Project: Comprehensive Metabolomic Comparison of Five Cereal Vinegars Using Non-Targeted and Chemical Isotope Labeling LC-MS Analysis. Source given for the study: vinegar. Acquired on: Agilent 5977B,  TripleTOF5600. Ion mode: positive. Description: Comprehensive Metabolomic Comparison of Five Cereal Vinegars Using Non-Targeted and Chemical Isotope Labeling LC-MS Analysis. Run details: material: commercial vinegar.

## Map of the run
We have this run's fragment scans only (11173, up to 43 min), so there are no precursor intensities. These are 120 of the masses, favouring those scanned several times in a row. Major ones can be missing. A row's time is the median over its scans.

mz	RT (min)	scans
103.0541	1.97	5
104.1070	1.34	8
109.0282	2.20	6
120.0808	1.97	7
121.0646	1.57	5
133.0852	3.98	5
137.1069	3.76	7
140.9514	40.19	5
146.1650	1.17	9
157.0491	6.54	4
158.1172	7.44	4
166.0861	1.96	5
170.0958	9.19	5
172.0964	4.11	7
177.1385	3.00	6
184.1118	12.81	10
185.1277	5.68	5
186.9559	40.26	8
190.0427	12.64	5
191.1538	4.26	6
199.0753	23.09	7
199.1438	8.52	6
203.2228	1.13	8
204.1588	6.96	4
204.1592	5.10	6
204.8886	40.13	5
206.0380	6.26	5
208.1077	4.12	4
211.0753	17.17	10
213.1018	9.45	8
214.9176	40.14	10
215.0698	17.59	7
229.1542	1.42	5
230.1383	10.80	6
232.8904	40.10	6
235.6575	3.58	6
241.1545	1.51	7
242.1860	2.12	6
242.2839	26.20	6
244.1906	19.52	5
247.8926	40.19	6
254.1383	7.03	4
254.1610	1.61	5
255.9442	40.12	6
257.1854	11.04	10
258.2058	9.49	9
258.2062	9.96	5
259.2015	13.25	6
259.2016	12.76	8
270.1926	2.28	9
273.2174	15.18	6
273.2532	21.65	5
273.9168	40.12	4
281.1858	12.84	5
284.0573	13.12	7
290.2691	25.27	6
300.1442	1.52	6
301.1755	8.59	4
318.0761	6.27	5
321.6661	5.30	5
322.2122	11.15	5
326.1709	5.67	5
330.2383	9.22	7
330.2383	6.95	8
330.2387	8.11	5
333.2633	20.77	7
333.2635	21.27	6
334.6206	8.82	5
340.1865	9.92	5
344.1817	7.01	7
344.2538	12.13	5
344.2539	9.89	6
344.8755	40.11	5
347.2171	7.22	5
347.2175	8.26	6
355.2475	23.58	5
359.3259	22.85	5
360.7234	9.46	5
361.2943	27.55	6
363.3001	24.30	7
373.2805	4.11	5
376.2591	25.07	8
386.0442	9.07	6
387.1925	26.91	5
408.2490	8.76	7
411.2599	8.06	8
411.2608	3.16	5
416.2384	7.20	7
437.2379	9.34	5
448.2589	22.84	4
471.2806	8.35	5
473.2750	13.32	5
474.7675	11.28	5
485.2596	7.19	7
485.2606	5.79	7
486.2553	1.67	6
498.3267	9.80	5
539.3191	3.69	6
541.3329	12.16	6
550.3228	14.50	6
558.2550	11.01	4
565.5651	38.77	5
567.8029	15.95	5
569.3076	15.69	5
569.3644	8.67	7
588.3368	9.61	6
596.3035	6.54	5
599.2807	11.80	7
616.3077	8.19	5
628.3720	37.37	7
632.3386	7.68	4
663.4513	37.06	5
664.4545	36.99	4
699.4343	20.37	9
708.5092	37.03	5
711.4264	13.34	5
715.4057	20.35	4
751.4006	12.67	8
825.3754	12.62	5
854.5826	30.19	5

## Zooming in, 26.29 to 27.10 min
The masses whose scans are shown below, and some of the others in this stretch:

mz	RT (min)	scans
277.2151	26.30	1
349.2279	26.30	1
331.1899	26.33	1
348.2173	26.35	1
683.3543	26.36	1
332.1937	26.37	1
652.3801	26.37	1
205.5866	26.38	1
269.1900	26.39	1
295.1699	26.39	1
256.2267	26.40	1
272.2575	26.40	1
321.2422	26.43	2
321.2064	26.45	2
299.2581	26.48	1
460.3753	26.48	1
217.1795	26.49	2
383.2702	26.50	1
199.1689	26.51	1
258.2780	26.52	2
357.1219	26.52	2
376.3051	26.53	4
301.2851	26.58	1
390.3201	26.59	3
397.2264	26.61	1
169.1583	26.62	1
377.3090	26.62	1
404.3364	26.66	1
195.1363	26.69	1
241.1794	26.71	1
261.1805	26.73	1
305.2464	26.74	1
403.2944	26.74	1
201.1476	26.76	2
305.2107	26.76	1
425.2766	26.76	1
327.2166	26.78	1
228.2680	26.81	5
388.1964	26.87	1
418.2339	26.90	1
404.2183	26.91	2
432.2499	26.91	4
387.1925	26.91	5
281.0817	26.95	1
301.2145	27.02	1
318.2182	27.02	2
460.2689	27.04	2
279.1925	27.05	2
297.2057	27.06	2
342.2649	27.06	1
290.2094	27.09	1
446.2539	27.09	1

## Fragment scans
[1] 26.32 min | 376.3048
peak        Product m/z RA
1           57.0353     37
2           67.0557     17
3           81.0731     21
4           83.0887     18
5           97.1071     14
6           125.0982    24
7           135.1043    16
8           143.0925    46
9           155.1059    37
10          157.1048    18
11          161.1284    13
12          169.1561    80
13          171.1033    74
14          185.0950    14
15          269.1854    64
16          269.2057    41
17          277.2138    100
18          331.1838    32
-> Ion formula probably C20H42NO5+. This scan alone may not settle the call. Much of the strong signal is not assigned to this ion.

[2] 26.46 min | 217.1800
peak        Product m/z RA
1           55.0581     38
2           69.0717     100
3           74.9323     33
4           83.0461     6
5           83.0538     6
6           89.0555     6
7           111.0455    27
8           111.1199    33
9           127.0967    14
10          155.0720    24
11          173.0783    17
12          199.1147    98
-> C12H25O3+; most likely C12H24O3 as [M+H]+. No structure assigned. Much of the strong signal is not assigned to this ion.

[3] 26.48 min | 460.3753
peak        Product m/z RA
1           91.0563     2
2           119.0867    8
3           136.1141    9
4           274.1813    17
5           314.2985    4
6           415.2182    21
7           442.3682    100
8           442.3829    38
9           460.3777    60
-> Precursor loses H2O to 442.3682. By mass alone: 119.0867 C9H11+. No confident formula. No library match.

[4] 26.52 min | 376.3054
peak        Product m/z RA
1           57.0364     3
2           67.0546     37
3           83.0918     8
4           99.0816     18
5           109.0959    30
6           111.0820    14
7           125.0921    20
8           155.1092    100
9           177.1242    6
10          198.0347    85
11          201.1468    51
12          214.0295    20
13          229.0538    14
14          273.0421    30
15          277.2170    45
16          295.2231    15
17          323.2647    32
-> Ion formula probably C20H42NO5+.

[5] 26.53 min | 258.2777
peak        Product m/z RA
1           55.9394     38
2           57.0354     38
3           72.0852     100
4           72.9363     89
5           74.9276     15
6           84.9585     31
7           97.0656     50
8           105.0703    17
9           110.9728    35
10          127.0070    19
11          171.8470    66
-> No confident formula. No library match.

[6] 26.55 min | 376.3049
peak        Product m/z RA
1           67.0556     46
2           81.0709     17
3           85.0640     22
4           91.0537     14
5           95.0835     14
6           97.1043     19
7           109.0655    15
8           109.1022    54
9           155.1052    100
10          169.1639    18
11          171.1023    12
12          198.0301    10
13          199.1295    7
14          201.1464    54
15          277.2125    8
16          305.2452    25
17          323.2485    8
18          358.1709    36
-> Ion formula probably C20H42NO5+. This scan alone may not settle the call.

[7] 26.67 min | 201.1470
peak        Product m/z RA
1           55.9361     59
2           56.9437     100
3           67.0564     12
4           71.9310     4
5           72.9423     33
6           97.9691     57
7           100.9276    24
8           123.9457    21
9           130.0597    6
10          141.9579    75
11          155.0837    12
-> Reads as inorganic or metal-containing ion.

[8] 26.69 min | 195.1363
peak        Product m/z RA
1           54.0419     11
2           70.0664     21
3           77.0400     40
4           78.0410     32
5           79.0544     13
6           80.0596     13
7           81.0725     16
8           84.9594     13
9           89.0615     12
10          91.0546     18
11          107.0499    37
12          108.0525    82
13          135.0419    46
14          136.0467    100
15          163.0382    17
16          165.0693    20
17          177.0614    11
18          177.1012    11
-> By mass alone: 91.0546 C7H7+, 79.0544 C6H7+. Commonly read as 91.0546 (benzyl or tropylium), though other structures fit. No confident formula. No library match.

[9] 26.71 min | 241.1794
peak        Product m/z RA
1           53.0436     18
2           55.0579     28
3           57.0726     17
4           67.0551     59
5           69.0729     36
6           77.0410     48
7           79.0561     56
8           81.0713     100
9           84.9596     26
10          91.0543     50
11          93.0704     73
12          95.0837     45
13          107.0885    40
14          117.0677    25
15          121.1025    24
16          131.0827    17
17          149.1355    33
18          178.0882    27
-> By mass alone: 121.1025 C9H13+, 93.0704 C7H9+, 67.0551 C5H7+. No confident formula. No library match.

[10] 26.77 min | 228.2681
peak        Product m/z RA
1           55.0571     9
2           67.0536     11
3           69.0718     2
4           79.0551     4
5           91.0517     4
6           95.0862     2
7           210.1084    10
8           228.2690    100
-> Composition C15H34N+; not identified further.

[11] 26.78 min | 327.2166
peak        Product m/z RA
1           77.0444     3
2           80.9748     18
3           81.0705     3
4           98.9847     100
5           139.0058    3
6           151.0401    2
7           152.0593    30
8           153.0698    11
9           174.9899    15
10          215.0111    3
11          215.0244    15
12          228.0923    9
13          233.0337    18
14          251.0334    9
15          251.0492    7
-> Ion formula probably C18H31O5+. The call may need more than this one scan. Much of the strong signal is not assigned to this ion.

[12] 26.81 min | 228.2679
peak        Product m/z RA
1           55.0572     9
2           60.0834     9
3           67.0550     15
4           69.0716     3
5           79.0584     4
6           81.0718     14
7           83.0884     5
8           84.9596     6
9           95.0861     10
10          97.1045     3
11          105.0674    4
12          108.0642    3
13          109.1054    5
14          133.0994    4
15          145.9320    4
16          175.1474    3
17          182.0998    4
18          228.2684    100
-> Ion formula probably C15H34N+.

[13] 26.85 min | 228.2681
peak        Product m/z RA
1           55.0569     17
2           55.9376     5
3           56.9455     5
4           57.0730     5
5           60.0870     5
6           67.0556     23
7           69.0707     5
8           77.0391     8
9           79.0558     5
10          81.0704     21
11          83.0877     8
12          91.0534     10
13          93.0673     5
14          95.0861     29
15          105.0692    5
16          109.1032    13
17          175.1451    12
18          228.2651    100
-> No confident formula. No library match.

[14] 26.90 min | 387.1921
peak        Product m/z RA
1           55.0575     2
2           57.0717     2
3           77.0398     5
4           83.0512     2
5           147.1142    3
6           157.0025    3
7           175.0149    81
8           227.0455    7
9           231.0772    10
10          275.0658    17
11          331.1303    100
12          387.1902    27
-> Ion formula probably C21H27N2O5+.
Annotated peaks: 77.0398 C6H5+ | 227.0455 C12H7N2O3+ (C9H20O2 lost) | 231.0772 C12H11N2O3+ (C9H16O2 lost) | 275.0658 C13H11N2O5+ (C8H16 lost) | 331.1303 C17H19N2O5+ (C4H8 lost) | 387.1902 precursor

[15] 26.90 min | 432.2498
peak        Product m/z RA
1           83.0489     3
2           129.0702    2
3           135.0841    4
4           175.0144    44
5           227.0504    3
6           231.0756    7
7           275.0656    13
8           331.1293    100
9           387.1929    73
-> Precursor loses C2H7N to 387.1929. Candidate ion formulas, none certain: C23H34N3O5+ 0.12. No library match.

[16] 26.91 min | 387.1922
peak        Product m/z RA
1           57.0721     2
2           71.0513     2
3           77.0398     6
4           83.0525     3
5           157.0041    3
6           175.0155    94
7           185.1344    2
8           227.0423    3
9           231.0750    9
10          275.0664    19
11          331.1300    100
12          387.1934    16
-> Precursor loses C4H8 to 331.1300. By mass alone: 77.0398 C6H5+. No confident formula. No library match.

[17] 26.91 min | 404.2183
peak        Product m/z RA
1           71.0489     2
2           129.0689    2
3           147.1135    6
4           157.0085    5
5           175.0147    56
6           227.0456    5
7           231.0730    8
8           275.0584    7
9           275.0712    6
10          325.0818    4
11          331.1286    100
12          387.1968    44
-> Reads as metal adduct ion.

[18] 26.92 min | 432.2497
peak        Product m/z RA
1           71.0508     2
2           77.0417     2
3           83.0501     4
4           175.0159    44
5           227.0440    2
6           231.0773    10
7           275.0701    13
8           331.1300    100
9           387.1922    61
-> Precursor loses C2H7N to 387.1922. Candidate ion formulas, none certain: C21H39NO6P+ 0.42. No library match.

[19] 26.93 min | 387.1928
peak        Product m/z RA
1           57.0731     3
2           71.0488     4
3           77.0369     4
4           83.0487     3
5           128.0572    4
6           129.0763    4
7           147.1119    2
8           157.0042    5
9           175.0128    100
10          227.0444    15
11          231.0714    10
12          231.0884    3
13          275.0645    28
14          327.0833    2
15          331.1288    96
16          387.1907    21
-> Ion formula probably C21H27N2O5+.
Annotated peaks: 71.0488 C4H7O+ | 227.0444 C12H7N2O3+ (C9H20O2 lost) | 331.1288 C17H19N2O5+ (C4H8 lost) | 387.1907 precursor

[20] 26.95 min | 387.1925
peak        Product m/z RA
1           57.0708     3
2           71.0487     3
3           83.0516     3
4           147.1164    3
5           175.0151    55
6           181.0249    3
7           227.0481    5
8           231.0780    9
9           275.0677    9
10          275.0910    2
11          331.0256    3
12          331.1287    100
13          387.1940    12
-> Ion formula probably C21H27N2O5+.
Annotated peaks: 231.0780 C12H11N2O3+ (C9H16O2 lost) | 275.0677 C13H11N2O5+ (C8H16 lost) | 331.1287 C17H19N2O5+ (C4H8 lost) | 387.1940 precursor

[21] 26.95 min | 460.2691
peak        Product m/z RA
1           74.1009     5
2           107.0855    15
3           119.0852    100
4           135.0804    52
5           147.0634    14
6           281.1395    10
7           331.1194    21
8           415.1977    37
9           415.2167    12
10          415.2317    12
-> By mass alone: 119.0852 C9H11+, 107.0855 C8H11+. Candidate ion formulas, none certain: C26H38NO6+ 0.49. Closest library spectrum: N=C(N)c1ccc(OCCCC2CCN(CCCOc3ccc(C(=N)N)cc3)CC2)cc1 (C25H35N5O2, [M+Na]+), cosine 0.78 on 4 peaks; too weak to name it.

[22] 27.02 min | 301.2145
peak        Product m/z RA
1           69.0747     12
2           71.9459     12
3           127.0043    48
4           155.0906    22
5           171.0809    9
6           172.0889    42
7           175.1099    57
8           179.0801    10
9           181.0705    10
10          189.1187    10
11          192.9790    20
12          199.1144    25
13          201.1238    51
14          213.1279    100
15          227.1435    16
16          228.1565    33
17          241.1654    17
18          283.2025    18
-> Ion formula probably C20H29O2+.

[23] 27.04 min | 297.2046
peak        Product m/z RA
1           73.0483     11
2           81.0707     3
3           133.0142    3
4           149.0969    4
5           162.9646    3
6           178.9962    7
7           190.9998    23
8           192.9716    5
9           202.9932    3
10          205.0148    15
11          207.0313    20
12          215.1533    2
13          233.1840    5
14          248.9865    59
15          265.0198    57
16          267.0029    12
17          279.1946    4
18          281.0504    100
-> Reads as siloxane background ion.

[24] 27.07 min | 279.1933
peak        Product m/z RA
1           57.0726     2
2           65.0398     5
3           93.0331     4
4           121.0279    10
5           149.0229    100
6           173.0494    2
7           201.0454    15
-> Candidate ion formulas, none certain: C17H27O3+ 0.41. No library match.

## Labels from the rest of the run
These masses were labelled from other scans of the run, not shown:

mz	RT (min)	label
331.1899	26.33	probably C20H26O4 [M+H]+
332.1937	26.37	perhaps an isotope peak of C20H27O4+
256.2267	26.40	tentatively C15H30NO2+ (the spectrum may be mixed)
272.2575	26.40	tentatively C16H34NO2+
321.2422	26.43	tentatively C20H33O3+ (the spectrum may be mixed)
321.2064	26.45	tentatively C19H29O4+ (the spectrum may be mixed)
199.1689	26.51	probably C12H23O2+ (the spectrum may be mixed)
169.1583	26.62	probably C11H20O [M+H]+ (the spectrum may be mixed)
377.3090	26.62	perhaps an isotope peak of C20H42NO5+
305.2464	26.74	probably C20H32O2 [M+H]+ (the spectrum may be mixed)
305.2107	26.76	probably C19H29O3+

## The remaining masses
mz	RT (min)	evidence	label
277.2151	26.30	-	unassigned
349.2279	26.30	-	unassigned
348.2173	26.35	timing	probably [M+NH4]+ of the molecule that gives 331.1899 (C20H26O4)
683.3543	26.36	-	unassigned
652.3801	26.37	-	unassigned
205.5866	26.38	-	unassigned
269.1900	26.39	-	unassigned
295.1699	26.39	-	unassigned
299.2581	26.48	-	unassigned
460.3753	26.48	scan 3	unassigned
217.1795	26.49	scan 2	probably C12H24O3 [M+H]+ (the spectrum may be mixed)
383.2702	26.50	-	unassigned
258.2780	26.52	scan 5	unassigned
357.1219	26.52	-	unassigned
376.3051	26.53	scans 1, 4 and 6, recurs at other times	tentatively C20H42NO5+ (the spectrum may be mixed) (perhaps background, or a peak's tail)
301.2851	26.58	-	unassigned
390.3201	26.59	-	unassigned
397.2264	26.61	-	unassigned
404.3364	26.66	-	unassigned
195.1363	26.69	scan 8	unassigned
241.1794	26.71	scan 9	unassigned
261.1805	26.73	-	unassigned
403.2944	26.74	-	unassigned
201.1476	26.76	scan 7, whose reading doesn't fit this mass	unassigned
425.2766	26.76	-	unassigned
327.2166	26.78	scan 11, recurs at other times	tentatively C18H31O5+ (the spectrum may be mixed) (perhaps background, or a peak's tail)
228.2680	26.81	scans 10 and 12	probably C15H34N+
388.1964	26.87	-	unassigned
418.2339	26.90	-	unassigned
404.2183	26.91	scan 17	probably a metal adduct ion
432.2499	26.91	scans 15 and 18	unassigned
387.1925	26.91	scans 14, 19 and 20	tentatively C21H27N2O5+
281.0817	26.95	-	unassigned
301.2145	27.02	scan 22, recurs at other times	tentatively C20H29O2+ (perhaps background, or a peak's tail)
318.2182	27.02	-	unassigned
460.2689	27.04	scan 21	unassigned
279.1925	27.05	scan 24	unassigned
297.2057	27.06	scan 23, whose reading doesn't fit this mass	unassigned
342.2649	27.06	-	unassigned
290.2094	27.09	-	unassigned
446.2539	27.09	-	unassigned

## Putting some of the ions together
- At 26.33 min, 2 masses probably come from one molecule, C20H26O4: 331.1899 [M+H]+ and 348.2173 [M+NH4]+.